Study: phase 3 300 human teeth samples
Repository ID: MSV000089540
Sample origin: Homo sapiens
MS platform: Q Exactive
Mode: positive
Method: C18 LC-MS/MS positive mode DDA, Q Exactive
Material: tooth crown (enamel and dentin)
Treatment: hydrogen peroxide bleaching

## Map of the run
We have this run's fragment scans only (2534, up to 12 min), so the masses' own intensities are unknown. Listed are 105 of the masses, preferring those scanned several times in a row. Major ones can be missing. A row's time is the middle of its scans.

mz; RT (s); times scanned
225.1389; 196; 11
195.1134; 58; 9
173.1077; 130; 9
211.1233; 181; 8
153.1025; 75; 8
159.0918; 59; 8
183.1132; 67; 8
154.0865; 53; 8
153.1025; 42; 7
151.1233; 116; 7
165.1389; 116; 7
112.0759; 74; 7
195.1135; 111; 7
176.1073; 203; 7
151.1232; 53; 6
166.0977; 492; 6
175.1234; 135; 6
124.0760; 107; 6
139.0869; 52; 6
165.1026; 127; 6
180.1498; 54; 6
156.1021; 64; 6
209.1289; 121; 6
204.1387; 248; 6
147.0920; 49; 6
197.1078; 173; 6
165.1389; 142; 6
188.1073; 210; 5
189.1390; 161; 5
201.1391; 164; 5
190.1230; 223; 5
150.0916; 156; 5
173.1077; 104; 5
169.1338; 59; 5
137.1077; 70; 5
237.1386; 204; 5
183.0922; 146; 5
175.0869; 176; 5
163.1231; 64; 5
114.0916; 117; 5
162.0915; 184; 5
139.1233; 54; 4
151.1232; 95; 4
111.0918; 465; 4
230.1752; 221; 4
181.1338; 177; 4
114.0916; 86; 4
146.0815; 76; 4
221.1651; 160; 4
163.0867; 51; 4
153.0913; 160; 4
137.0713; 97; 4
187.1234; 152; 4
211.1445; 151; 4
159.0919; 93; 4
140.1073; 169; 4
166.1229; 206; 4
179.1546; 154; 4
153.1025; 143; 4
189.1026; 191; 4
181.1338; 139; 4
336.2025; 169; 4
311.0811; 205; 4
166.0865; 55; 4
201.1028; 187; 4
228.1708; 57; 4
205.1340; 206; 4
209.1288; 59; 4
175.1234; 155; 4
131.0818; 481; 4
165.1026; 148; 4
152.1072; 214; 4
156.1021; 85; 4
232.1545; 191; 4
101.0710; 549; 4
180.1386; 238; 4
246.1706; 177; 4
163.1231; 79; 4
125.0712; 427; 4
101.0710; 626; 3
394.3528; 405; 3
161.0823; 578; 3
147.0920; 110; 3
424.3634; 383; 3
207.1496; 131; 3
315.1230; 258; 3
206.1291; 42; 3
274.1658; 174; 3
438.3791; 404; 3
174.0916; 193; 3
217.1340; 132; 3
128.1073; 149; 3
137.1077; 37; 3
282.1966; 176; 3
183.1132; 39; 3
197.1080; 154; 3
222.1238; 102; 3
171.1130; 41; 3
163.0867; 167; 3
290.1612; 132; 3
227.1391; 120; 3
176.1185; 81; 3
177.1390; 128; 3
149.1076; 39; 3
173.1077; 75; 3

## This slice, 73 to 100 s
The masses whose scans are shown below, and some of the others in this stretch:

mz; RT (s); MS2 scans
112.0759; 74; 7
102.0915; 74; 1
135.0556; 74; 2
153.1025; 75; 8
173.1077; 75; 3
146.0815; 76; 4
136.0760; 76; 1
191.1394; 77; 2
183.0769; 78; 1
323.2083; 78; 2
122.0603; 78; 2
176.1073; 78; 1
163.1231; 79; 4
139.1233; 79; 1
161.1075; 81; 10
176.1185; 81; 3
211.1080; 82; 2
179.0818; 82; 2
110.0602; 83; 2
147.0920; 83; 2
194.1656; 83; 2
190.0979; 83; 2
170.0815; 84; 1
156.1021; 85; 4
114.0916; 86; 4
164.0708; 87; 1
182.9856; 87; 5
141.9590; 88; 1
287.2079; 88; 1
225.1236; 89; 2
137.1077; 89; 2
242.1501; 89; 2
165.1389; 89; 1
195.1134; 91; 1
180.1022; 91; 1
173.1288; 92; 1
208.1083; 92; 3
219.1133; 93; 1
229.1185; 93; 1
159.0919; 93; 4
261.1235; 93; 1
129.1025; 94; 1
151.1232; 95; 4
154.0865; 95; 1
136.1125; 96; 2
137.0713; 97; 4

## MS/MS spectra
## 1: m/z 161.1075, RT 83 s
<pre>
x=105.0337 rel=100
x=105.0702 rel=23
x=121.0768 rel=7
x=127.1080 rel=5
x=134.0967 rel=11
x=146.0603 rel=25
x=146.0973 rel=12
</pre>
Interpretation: Tentative composition C10H13N2+. Some main peaks are unassigned, so the spectrum may be mixed.

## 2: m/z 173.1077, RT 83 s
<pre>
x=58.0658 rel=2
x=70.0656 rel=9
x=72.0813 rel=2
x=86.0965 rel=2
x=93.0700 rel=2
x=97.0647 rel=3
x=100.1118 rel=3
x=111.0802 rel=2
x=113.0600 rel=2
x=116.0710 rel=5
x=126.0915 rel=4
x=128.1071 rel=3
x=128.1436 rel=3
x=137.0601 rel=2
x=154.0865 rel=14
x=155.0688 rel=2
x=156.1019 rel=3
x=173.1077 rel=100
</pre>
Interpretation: Tentative composition C11H13N2+. Another ion of the same compound would help confirm this.

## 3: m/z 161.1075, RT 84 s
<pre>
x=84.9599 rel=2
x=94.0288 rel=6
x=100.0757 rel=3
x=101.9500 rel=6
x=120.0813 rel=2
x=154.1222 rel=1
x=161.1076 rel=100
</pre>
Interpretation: Tentative composition C10H13N2+.

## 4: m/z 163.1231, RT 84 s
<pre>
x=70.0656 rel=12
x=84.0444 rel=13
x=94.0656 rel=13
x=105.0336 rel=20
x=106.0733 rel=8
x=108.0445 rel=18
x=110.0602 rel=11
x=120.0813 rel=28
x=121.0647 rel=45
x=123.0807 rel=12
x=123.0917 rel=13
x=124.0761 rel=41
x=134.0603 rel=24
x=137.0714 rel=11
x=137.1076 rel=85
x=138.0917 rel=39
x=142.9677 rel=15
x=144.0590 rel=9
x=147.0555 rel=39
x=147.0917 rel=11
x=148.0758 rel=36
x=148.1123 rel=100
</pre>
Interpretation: The ion is C10H15N2+. Some main peaks are unassigned, so the spectrum may be mixed.

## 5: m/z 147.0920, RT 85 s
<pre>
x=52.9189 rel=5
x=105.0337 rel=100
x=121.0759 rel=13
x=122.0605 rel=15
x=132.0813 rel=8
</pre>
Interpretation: Tentative composition C9H11N2+. Another ion of the same compound would help confirm this. Some main peaks are unassigned, so the spectrum may be mixed.

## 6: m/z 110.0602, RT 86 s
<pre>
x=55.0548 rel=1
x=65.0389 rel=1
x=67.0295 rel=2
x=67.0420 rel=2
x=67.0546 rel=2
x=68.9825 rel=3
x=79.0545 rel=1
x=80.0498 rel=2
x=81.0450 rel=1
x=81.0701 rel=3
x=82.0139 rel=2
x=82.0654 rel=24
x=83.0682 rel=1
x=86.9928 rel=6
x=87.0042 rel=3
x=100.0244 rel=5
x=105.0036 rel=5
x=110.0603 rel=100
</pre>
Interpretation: The ion is C6H8NO+.

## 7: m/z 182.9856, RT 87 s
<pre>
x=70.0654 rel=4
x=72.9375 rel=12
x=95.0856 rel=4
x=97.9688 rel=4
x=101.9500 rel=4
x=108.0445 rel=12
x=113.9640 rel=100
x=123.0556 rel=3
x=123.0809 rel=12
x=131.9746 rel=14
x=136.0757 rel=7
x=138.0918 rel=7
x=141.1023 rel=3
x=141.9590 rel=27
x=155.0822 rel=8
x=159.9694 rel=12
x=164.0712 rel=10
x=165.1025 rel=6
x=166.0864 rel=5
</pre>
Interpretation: Reads as iron adduct ion (FeC5H7N2O2+). Confidence 0.87.

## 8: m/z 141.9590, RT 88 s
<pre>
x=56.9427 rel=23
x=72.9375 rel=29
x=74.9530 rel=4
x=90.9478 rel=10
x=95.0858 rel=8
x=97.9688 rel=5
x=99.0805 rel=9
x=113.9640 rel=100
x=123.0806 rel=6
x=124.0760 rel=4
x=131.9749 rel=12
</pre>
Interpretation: Reads as iron adduct ion (FeC3H4NO2+). Confidence 0.97.

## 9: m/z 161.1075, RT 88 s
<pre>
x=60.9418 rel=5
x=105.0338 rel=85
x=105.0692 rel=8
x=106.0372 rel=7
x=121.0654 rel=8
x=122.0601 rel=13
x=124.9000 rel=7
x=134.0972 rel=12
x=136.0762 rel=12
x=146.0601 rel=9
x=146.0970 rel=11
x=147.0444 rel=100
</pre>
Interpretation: The ion is C10H13N2+. This scan alone may not settle the call. Some main peaks are unassigned, so the spectrum may be mixed.

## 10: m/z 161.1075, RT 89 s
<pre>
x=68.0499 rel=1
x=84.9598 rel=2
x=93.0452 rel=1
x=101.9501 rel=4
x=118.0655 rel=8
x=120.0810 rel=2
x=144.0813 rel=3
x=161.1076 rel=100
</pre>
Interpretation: C10H13N2+; most likely C10H12N2 as [M+H]+. No structure assigned. Confidence 0.76.
Fragment ions: m/z 161.1076 precursor; m/z 144.0813 C10H10N+ (NH3 lost); m/z 120.0810 C8H10N+ (C2H3N lost); m/z 118.0655 C8H8N+ (C2H5N lost); m/z 93.0452 C5H5N2+ (C5H8 lost); m/z 68.0499 C4H6N+ (C6H7N lost)

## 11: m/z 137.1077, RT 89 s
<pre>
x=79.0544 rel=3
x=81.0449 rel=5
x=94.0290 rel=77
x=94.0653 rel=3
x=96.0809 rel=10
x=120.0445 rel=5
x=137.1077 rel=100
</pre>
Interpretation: Tentative composition C8H13N2+.

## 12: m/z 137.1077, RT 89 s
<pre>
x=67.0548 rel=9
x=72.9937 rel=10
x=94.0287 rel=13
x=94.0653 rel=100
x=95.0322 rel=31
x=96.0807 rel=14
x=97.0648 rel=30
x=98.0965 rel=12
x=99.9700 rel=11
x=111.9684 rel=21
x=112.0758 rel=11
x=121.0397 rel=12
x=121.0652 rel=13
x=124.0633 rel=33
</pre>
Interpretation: Tentative composition C8H13N2+. This scan alone may not settle the call. Some main peaks are unassigned, so the spectrum may be mixed.

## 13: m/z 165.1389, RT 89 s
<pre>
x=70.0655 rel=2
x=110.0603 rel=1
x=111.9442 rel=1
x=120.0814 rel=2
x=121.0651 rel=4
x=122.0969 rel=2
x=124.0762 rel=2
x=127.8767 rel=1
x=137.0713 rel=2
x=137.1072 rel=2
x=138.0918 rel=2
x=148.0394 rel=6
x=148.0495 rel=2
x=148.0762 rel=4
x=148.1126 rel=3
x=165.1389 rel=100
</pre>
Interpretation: Tentative composition C10H17N2+.

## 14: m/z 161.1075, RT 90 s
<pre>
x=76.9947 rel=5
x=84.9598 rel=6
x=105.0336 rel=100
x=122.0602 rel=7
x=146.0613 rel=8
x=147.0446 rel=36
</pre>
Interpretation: The ion is C10H13N2+. This scan alone may not settle the call. Some main peaks are unassigned, so the spectrum may be mixed.

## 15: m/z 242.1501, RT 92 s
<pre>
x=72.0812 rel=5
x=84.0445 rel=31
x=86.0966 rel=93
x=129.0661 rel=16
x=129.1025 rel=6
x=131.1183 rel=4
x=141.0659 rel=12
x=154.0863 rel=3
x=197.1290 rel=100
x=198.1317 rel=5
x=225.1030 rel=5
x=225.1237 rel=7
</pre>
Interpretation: Tentatively CC(C)CC1NC(=O)C(CCC(N)=O)NC1=O or a related isomer (C11H19N3O3, [M+H]+). Confidence 0.50. Likely class: Carboxylic acids and derivatives.
Fragment ions: m/z 225.1237 C11H17N2O3+ (NH3 lost); m/z 197.1290 C10H17N2O2+ (CH3NO lost); m/z 141.0659 C6H9N2O2+ (C5H11NO lost); m/z 131.1183 C6H15N2O+ (C5H5NO2 lost); m/z 129.1025 C6H13N2O+ (C5H7NO2 lost); m/z 129.0661 C5H9N2O2+ (C6H11NO lost); m/z 86.0966 C5H12N+ (C6H8N2O3 lost); m/z 84.0445 C4H6NO+ (C7H14N2O2 lost); m/z 72.0812 C4H10N+ (C7H10N2O3 lost)

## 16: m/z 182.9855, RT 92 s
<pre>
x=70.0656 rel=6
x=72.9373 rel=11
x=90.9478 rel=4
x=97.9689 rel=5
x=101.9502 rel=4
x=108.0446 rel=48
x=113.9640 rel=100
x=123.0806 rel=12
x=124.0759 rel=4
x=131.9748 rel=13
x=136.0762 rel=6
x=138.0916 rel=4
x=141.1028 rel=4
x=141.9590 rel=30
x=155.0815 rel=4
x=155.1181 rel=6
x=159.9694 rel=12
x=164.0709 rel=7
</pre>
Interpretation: Reads as iron adduct ion (FeC5H7N2O2+). Confidence 0.87.

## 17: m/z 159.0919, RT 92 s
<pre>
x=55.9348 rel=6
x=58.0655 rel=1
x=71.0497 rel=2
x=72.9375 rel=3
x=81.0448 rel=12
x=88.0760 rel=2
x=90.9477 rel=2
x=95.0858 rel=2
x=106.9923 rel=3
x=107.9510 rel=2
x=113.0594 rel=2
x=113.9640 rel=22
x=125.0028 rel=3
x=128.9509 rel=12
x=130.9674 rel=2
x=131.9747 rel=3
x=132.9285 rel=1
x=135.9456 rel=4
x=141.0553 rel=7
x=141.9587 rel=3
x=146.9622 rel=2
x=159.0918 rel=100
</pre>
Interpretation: C10H11N2+; most likely C10H10N2 as [M+H]+. No structure assigned.

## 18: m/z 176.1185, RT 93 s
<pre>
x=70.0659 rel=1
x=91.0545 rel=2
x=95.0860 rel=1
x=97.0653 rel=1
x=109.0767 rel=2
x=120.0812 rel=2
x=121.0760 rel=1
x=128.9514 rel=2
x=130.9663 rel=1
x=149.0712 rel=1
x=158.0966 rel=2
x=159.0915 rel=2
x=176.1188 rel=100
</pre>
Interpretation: Tentative composition C10H14N3+. Confidence 0.66.
Chance of each structure for C10H13N3 [M+H]+: C=C1NC=C(C)c2cc(CN)[nH]c21: 0.17; 2-(3,4-dihydropyridin-5-yl)-3,4-dihydropyridin-5-amine, NC1=CN=C(C2=CN=CCC2)CC1: 0.05; 8-methyl-8,9-dihydro-1H-pyrimido[1,2-a]azepin-4-imine, CC1C=CN2C(=N)C=CNC2=CC1: 0.03; none of these: 0.75
Fragment ions: m/z 176.1188 precursor; m/z 159.0915 C10H11N2+ (NH3 lost); m/z 121.0760 C7H9N2+ (C3H5N lost); m/z 120.0812 C8H10N+ (C2H4N2 lost); m/z 109.0767 C6H9N2+ (C4H5N lost); m/z 95.0860 C7H11+ (C3H3N3 lost); m/z 91.0545 C7H7+ (C3H7N3 lost); m/z 70.0659 C4H8N+ (C6H6N2 lost)

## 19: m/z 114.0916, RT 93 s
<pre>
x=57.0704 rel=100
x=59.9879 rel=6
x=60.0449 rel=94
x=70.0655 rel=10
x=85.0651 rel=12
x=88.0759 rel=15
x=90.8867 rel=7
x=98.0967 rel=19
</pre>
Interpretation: C6H12NO+; most likely C6H11NO as [M+H]+. No structure assigned. Confidence 0.77.
Fragment ions: m/z 88.0759 C4H10NO+ (C2H2 lost); m/z 85.0651 C5H9O+ (CH3N lost); m/z 70.0655 C4H8N+ (C2H4O lost); m/z 60.0449 C2H6NO+ (C4H6 lost); m/z 57.0704 C4H9+ (C2H3NO lost)

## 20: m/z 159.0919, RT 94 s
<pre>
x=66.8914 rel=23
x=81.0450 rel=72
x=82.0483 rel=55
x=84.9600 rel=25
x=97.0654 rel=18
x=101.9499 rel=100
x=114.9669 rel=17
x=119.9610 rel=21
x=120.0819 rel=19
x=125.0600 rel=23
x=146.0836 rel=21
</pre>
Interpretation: Tentative composition C10H11N2+. Some main peaks are unassigned, so the spectrum may be mixed.

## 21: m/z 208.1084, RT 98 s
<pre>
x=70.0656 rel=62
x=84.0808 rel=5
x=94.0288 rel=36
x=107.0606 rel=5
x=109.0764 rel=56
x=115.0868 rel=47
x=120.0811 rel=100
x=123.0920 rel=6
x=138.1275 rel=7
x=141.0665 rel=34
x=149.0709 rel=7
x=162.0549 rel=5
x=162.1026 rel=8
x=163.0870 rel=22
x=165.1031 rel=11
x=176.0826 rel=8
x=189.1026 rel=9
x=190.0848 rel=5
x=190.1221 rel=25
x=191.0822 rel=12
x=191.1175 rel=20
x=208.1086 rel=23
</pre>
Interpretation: C10H14N3O2+; most likely C10H13N3O2 as [M+H]+. No structure assigned. Confidence 0.83.
Fragment ions: m/z 208.1086 precursor; m/z 191.0822 C10H11N2O2+ (NH3 lost); m/z 176.0826 C9H10N3O+ (CH4O lost); m/z 165.1031 C9H13N2O+ (HNCO lost); m/z 163.0870 C9H11N2O+ (CH3NO lost); m/z 162.1026 C9H12N3+ (CH2O2 lost); m/z 162.0549 C9H8NO2+ (CH6N2 lost); m/z 149.0709 C8H9N2O+ (C2H5NO lost); m/z 141.0665 C6H9N2O2+ (C4H5N lost); m/z 123.0920 C7H11N2+ (C3H3NO2 lost); m/z 120.0811 C8H10N+ (C2H4N2O2 lost); m/z 115.0868 C5H11N2O+ (C5H3NO lost); m/z 109.0764 C6H9N2+ (C4H5NO2 lost); m/z 107.0606 C6H7N2+ (C4H7NO2 lost); m/z 94.0288 C5H4NO+ (C5H10N2O lost); m/z 84.0808 C5H10N+ (C5H4N2O2 lost); m/z 70.0656 C4H8N+ (C6H6N2O2 lost)

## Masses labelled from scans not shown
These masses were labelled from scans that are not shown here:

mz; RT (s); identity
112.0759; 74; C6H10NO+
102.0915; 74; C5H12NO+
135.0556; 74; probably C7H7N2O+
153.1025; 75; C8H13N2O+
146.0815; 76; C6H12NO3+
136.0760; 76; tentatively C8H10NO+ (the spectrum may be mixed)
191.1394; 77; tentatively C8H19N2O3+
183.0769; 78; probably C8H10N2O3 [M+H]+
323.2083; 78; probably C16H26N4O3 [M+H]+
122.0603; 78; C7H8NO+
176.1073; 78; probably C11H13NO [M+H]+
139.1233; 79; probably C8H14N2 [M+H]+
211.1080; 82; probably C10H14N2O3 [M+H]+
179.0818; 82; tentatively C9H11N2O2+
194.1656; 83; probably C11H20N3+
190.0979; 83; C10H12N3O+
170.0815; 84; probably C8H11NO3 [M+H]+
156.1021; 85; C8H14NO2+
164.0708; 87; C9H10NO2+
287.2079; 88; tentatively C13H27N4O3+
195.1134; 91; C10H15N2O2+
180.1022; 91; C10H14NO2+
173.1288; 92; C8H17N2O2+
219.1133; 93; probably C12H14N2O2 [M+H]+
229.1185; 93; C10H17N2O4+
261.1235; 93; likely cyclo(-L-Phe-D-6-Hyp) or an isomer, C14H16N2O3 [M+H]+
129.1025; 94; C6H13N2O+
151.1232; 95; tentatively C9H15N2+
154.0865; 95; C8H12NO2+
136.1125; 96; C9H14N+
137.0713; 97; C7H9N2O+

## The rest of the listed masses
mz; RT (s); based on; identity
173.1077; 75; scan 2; tentatively C11H13N2+
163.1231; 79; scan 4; probably C10H15N2+ (the spectrum may be mixed)
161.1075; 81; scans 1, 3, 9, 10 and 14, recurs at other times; probably C10H12N2 [M+H]+ (perhaps background, or a peak's tail)
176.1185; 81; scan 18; tentatively C10H14N3+
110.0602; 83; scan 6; probably C6H8NO+
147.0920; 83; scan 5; tentatively C9H11N2+ (the spectrum may be mixed)
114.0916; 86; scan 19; probably C6H11NO [M+H]+
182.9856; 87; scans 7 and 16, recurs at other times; probably an iron adduct ion (perhaps background, or a peak's tail)
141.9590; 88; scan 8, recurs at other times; probably an iron adduct ion (perhaps background, or a peak's tail)
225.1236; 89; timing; probably [M+H-NH3]+ of the molecule that gives 242.1501 (tentatively CC(C)CC1NC(=O)C(CCC(N)=O)NC1=O or an isomer)
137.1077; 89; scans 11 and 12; tentatively C8H13N2+
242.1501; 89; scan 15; tentatively CC(C)CC1NC(=O)C(CCC(N)=O)NC1=O or an isomer, C11H19N3O3 [M+H]+
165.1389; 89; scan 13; tentatively C10H17N2+
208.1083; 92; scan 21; probably C10H13N3O2 [M+H]+
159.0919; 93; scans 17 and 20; probably C10H10N2 [M+H]+

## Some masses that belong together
- At 89 s, 2 masses probably come from one molecule, tentatively CC(C)CC1NC(=O)C(CCC(N)=O)NC1=O or an isomer (C11H19N3O3): 242.1501 [M+H]+ and 225.1236 [M+H-NH3]+.